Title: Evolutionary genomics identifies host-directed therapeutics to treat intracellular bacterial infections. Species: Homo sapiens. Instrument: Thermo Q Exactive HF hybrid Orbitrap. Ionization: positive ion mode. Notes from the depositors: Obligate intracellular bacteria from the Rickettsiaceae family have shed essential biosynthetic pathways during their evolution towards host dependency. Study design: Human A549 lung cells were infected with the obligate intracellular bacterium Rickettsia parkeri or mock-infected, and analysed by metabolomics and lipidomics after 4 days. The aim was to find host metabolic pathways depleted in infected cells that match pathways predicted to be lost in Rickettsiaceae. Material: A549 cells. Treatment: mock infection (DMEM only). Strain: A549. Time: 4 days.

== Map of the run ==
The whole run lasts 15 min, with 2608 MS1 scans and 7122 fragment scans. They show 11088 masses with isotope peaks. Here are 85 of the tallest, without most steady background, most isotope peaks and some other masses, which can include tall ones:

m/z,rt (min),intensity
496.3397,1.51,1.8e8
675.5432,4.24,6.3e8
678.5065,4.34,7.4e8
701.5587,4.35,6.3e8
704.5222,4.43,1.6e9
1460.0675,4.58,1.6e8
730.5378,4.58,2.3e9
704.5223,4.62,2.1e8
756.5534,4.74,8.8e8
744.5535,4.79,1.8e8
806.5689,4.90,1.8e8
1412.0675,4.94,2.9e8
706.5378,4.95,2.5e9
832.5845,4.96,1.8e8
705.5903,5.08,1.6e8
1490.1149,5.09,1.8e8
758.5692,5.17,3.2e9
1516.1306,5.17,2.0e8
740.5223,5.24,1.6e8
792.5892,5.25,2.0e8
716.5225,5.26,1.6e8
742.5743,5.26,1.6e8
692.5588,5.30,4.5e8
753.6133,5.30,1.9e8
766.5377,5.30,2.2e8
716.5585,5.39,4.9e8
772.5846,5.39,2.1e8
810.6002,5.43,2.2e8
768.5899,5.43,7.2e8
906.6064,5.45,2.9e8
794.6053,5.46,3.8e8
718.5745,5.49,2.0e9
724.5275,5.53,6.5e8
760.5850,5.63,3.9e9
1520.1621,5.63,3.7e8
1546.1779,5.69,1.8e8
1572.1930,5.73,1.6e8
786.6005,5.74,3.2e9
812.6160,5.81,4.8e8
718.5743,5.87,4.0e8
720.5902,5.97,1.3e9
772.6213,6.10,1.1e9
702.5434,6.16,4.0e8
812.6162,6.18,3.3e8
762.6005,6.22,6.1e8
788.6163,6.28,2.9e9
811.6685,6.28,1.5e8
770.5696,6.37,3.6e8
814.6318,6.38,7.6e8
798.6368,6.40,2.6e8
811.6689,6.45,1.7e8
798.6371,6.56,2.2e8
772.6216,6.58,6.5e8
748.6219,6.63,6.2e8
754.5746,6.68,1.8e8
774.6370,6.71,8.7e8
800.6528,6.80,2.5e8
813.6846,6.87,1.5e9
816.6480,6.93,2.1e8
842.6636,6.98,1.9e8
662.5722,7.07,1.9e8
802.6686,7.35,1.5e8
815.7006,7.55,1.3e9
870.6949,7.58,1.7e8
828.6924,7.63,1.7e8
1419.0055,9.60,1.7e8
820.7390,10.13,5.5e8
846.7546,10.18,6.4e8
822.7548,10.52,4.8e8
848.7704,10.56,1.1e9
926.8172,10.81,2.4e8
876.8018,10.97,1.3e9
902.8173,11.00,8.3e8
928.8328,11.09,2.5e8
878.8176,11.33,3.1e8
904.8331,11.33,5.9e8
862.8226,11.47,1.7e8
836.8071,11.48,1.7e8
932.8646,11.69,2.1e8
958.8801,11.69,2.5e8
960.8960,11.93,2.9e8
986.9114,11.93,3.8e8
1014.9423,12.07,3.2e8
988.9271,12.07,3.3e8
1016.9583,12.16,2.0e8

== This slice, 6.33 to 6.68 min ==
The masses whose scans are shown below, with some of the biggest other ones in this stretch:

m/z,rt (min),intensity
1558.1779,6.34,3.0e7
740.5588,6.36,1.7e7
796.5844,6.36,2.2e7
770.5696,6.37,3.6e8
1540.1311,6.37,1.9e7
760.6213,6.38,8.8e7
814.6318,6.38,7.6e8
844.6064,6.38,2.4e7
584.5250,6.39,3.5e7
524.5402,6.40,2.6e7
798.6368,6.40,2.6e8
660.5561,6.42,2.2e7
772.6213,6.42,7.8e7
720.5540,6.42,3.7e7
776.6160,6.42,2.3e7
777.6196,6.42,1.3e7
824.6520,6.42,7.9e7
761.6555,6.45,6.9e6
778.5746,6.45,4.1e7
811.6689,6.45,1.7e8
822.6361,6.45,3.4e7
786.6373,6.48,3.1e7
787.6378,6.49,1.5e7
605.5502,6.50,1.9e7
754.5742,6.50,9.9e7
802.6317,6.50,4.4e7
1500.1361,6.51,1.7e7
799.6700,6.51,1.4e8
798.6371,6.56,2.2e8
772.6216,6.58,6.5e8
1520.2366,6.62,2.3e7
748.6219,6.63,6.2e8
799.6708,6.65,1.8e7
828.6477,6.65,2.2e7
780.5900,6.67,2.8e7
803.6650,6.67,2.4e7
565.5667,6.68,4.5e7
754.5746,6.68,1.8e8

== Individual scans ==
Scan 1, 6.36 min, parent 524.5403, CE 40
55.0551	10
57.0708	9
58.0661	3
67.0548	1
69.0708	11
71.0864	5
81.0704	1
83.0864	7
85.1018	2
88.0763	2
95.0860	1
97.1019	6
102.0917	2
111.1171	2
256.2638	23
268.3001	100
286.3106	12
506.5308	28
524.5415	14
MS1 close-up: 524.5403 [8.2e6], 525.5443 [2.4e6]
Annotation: Ion C34H70NO2+, likely [M+H]+ of C34H69NO2; structure open.

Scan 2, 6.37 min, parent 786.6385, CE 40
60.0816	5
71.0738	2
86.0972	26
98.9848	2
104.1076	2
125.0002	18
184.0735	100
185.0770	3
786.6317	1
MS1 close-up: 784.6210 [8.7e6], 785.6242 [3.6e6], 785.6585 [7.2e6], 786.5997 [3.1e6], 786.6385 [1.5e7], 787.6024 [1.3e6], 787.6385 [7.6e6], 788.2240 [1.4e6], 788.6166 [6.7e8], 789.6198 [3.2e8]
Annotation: Ion formula probably C45H89NO7P+. Confidence 0.81.
Annotated peaks: m/z 184.0735 C5H15NO4P+; m/z 125.0002 C2H6O4P+; m/z 86.0972 C5H12N+; m/z 60.0816 C3H10N+

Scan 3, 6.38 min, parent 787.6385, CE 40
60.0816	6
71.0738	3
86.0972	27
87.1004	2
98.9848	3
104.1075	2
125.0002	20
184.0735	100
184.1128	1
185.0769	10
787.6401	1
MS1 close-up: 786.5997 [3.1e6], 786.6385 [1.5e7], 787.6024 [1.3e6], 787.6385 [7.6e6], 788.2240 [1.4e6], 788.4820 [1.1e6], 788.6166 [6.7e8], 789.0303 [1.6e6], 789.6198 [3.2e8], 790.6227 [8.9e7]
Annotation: Ion formula probably C45H89NO7P+.

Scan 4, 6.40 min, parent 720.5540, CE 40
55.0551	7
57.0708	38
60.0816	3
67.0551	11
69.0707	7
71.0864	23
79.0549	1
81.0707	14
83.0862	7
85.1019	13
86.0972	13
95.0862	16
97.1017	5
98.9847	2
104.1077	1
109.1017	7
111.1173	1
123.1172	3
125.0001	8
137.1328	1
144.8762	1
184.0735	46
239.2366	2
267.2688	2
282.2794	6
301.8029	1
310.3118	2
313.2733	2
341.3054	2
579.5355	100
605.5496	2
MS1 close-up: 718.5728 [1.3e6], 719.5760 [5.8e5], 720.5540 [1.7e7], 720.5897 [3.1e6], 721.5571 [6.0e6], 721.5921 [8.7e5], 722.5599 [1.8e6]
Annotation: Ion formula C39H79NO8P+; adduct and structure open. Confidence 1.00.
Annotated peaks: m/z 184.0735 C5H15NO4P+; m/z 125.0001 C2H6O4P+; m/z 109.1017 C8H13+; m/z 97.1017 C7H13+; m/z 95.0862 C7H11+; m/z 86.0972 C5H12N+; m/z 85.1019 C6H13+; m/z 83.0862 C6H11+; m/z 81.0707 C6H9+; m/z 71.0864 C5H11+; m/z 69.0707 C5H9+; m/z 67.0551 C5H7+; m/z 57.0708 C4H9+; m/z 55.0551 C4H7+

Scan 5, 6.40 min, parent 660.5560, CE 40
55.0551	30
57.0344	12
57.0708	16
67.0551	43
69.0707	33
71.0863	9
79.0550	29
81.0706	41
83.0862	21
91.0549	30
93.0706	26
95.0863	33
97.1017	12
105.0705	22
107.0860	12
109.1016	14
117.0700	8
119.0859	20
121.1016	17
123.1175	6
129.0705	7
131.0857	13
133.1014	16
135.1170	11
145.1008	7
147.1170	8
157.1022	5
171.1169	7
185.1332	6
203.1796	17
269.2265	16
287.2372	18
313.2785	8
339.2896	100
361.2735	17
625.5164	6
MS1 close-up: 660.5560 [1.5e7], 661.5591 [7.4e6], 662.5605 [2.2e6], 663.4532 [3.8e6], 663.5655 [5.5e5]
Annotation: Ion formula C41H74NO5+; adduct and structure open. Confidence 1.00. Class: Glycerolipids.
Annotated peaks: m/z 185.1332 C14H17+; m/z 171.1169 C13H15+; m/z 157.1022 C12H13+; m/z 147.1170 C11H15+; m/z 135.1170 C10H15+; m/z 133.1014 C10H13+; m/z 131.0857 C10H11+; m/z 129.0705 C10H9+; m/z 123.1175 C9H15+; m/z 121.1016 C9H13+; m/z 119.0859 C9H11+; m/z 117.0700 C9H9+; m/z 109.1016 C8H13+; m/z 107.0860 C8H11+; m/z 105.0705 C8H9+; m/z 97.1017 C7H13+; m/z 95.0863 C7H11+; m/z 93.0706 C7H9+; m/z 91.0549 C7H7+; m/z 83.0862 C6H11+; m/z 81.0706 C6H9+; m/z 79.0550 C6H7+; m/z 71.0863 C5H11+; m/z 69.0707 C5H9+; m/z 67.0551 C5H7+; m/z 57.0708 C4H9+; m/z 57.0344 C3H5O+; m/z 55.0551 C4H7+

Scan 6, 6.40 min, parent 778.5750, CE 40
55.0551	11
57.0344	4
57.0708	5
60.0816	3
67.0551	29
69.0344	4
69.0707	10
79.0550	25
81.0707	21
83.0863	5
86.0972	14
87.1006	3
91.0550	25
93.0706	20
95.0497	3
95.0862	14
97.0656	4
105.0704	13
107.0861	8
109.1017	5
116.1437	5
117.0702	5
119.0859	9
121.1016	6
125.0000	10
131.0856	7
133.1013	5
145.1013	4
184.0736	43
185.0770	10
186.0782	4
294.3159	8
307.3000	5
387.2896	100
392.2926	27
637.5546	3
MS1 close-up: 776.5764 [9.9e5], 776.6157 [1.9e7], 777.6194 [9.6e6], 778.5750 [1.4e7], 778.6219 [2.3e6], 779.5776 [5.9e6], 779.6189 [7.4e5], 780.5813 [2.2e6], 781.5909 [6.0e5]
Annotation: Ion formula C45H81NO7P+; adduct and structure open. Confidence 1.00.
Annotated peaks: m/z 184.0736 C5H15NO4P+; m/z 145.1013 C11H13+; m/z 133.1013 C10H13+; m/z 131.0856 C10H11+; m/z 125.0000 C2H6O4P+; m/z 121.1016 C9H13+; m/z 119.0859 C9H11+; m/z 117.0702 C9H9+; m/z 116.1437 C7H18N+; m/z 109.1017 C8H13+; m/z 107.0861 C8H11+; m/z 105.0704 C8H9+; m/z 95.0862 C7H11+; m/z 93.0706 C7H9+; m/z 91.0550 C7H7+; m/z 86.0972 C5H12N+; m/z 83.0863 C6H11+; m/z 81.0707 C6H9+; m/z 79.0550 C6H7+; m/z 69.0707 C5H9+; m/z 69.0344 C4H5O+; m/z 67.0551 C5H7+; m/z 57.0708 C4H9+; m/z 57.0344 C3H5O+; m/z 55.0551 C4H7+

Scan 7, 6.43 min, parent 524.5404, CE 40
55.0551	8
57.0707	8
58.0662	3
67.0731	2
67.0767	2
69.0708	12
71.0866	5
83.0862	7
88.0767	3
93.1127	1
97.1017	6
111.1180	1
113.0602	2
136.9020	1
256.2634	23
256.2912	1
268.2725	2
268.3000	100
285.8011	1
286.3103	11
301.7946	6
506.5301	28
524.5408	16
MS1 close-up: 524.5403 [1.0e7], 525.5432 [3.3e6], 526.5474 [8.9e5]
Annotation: Ion formula C34H70NO2+; adduct and structure open.

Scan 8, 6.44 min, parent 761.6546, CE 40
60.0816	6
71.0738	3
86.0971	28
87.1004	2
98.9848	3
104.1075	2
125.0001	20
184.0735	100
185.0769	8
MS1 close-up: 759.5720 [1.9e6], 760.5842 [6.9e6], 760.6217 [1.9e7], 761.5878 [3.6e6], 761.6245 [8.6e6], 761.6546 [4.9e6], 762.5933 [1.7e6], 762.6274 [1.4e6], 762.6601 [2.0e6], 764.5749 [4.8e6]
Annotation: Ion C43H90N2O6P+, likely [M+H]+ of C43H89N2O6P; structure open. Confidence 0.87. The spectrum may be mixed.
Annotated peaks: m/z 184.0735 C5H15NO4P+; m/z 125.0001 C2H6O4P+; m/z 86.0971 C5H12N+; m/z 60.0816 C3H10N+

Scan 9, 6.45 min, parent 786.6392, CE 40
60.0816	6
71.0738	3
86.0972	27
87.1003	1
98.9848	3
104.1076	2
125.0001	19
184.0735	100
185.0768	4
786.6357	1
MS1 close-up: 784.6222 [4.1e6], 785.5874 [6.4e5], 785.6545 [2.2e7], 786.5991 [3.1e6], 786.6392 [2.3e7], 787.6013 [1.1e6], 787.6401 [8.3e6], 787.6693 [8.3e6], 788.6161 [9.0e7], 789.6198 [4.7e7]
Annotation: Ion formula probably C45H89NO7P+. Confidence 0.81.
Annotated peaks: m/z 786.6357 precursor; m/z 184.0735 C5H15NO4P+; m/z 125.0001 C2H6O4P+; m/z 86.0972 C5H12N+; m/z 60.0816 C3H10N+

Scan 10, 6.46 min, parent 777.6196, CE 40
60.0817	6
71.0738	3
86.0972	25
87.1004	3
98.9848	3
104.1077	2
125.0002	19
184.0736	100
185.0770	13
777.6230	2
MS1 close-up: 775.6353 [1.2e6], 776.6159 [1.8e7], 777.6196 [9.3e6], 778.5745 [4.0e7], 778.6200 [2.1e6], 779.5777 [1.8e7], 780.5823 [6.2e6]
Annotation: Lipid PC 35:0 (C43H86NO8P, [M+H]+); chains and positions are not fixed. What was isolated is the M+1 isotope of that ion. Confidence 0.93.

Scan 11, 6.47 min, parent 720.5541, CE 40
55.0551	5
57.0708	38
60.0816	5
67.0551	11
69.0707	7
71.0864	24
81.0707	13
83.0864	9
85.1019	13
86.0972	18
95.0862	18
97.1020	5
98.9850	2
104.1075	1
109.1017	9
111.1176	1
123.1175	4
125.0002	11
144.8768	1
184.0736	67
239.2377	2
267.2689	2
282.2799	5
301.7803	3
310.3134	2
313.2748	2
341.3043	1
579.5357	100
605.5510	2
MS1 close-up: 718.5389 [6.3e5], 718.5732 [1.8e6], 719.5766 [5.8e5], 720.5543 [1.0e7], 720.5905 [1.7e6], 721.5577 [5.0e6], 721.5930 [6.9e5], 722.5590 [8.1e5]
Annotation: Ion formula C39H79NO8P+; adduct and structure open. Confidence 1.00.
Annotated peaks: m/z 282.2799 C18H36NO+; m/z 184.0736 C5H15NO4P+; m/z 125.0002 C2H6O4P+; m/z 109.1017 C8H13+; m/z 97.1020 C7H13+; m/z 95.0862 C7H11+; m/z 86.0972 C5H12N+; m/z 85.1019 C6H13+; m/z 83.0864 C6H11+; m/z 81.0707 C6H9+; m/z 71.0864 C5H11+; m/z 69.0707 C5H9+; m/z 67.0551 C5H7+; m/z 60.0816 C3H10N+; m/z 57.0708 C4H9+; m/z 55.0551 C4H7+

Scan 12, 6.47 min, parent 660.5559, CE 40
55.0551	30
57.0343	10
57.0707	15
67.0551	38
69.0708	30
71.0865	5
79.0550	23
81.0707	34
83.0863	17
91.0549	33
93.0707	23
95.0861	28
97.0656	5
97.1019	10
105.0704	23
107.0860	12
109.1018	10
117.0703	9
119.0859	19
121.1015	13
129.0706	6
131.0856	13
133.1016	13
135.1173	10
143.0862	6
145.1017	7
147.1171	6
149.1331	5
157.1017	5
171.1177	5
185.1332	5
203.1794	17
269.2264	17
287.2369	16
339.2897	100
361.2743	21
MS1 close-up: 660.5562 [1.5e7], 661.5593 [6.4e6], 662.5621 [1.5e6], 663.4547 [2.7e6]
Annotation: Ion formula C41H74NO5+; adduct and structure open. Confidence 1.00.
Annotated peaks: m/z 185.1332 C14H17+; m/z 171.1177 C13H15+; m/z 157.1017 C12H13+; m/z 149.1331 C11H17+; m/z 147.1171 C11H15+; m/z 145.1017 C11H13+; m/z 143.0862 C11H11+; m/z 135.1173 C10H15+; m/z 133.1016 C10H13+; m/z 131.0856 C10H11+; m/z 129.0706 C10H9+; m/z 121.1015 C9H13+; m/z 119.0859 C9H11+; m/z 117.0703 C9H9+; m/z 109.1018 C8H13+; m/z 107.0860 C8H11+; m/z 105.0704 C8H9+; m/z 97.1019 C7H13+; m/z 97.0656 C6H9O+; m/z 95.0861 C7H11+; m/z 93.0707 C7H9+; m/z 91.0549 C7H7+; m/z 83.0863 C6H11+; m/z 81.0707 C6H9+; m/z 79.0550 C6H7+; m/z 71.0865 C5H11+; m/z 69.0708 C5H9+; m/z 67.0551 C5H7+; m/z 57.0707 C4H9+; m/z 57.0343 C3H5O+; m/z 55.0551 C4H7+

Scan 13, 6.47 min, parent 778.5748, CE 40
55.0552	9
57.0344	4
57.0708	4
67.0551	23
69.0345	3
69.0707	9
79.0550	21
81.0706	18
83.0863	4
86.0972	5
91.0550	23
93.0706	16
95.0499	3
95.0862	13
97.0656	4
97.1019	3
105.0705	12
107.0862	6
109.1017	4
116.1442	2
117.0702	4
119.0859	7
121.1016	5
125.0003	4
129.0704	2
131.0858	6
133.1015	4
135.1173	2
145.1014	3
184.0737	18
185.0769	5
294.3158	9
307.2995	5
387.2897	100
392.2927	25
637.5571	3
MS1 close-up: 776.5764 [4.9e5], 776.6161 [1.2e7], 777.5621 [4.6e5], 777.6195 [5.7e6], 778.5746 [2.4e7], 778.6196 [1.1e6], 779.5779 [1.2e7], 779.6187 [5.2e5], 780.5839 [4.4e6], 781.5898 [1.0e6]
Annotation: Ion formula C45H81NO7P+; adduct and structure open. Confidence 1.00.
Annotated peaks: m/z 184.0737 C5H15NO4P+; m/z 133.1015 C10H13+; m/z 131.0858 C10H11+; m/z 121.1016 C9H13+; m/z 119.0859 C9H11+; m/z 117.0702 C9H9+; m/z 107.0862 C8H11+; m/z 105.0705 C8H9+; m/z 95.0862 C7H11+; m/z 93.0706 C7H9+; m/z 91.0550 C7H7+; m/z 86.0972 C5H12N+; m/z 81.0706 C6H9+; m/z 79.0550 C6H7+; m/z 69.0707 C5H9+; m/z 67.0551 C5H7+; m/z 55.0552 C4H7+

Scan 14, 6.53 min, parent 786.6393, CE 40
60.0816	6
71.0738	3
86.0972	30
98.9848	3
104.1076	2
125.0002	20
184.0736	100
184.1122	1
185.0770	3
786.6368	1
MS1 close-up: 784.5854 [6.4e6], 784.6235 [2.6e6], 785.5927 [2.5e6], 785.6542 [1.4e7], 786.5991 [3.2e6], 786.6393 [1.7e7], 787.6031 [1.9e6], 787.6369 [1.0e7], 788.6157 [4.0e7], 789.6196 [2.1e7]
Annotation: Ion formula probably C45H89NO7P+. Confidence 0.81.
Annotated peaks: m/z 786.6368 precursor; m/z 184.0736 C5H15NO4P+; m/z 125.0002 C2H6O4P+; m/z 86.0972 C5H12N+; m/z 60.0816 C3H10N+

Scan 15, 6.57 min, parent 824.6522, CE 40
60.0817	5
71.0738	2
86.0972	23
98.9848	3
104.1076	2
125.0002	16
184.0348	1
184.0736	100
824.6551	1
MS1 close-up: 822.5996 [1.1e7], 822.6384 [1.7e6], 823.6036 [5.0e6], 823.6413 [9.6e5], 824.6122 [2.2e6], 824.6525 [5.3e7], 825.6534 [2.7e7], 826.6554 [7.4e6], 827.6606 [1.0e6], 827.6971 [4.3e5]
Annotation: ether phosphatidylcholine; PC O-40:4; C48H90NO7P; [M+H]+.
Annotated peaks: m/z 824.6551 precursor; m/z 184.0736 C5H15NO4P+; m/z 125.0002 C2H6O4P+; m/z 86.0972 C5H12N+; m/z 60.0817 C3H10N+

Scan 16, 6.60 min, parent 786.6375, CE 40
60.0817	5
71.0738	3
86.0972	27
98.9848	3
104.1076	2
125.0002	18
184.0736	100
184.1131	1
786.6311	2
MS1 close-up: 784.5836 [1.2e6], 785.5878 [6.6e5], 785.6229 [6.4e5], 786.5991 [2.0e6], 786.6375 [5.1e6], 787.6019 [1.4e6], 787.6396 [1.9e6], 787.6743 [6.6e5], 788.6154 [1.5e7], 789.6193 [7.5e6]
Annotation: Ion formula probably C45H89NO7P+. Confidence 0.81.
Annotated peaks: m/z 184.0736 C5H15NO4P+; m/z 125.0002 C2H6O4P+; m/z 86.0972 C5H12N+; m/z 60.0817 C3H10N+

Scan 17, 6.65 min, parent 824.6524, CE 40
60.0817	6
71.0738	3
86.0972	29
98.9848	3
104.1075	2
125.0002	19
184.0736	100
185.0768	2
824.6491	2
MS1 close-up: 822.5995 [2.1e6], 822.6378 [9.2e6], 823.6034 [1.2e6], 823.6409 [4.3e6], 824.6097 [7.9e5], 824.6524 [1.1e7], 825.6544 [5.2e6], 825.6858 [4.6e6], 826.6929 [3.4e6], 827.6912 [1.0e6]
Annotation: Level 3: PC O-40:4 | C48H90NO7P | [M+H]+.
Annotated peaks: m/z 824.6491 precursor; m/z 184.0736 C5H15NO4P+; m/z 125.0002 C2H6O4P+; m/z 86.0972 C5H12N+; m/z 60.0817 C3H10N+

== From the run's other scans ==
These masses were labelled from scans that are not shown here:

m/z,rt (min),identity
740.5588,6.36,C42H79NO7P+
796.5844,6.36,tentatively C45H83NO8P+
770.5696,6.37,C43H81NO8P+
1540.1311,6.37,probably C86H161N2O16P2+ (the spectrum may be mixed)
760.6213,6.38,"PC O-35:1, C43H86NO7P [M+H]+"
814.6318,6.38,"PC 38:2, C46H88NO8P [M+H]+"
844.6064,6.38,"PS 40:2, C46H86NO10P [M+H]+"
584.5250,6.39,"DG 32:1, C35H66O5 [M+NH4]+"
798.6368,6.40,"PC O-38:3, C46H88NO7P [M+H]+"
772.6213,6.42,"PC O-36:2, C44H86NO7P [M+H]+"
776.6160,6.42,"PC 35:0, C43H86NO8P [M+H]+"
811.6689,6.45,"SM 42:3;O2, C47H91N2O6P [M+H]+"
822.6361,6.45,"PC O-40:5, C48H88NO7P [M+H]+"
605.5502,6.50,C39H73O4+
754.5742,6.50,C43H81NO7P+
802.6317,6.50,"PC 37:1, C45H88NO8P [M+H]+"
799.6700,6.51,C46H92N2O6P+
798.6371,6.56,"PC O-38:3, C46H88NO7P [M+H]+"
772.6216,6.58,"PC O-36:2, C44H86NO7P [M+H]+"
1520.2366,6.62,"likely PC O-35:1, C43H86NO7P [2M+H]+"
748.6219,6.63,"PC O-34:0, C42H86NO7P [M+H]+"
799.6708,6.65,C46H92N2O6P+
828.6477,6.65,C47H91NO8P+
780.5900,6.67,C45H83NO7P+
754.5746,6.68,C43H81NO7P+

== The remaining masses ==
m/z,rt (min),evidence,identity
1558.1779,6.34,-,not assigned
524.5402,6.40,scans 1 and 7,probably C34H69NO2 [M+H]+
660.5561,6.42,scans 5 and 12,C41H74NO5+
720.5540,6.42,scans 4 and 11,C39H79NO8P+
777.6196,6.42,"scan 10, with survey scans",probably an isotope peak of 776.6160
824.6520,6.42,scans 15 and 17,"PC O-40:4, C48H90NO7P [M+H]+"
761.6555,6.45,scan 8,probably C43H89N2O6P [M+H]+ (the spectrum may be mixed)
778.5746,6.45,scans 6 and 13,C45H81NO7P+
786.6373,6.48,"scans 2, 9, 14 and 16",tentatively C45H89NO7P+
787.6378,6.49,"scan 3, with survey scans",probably an isotope peak of 786.6373
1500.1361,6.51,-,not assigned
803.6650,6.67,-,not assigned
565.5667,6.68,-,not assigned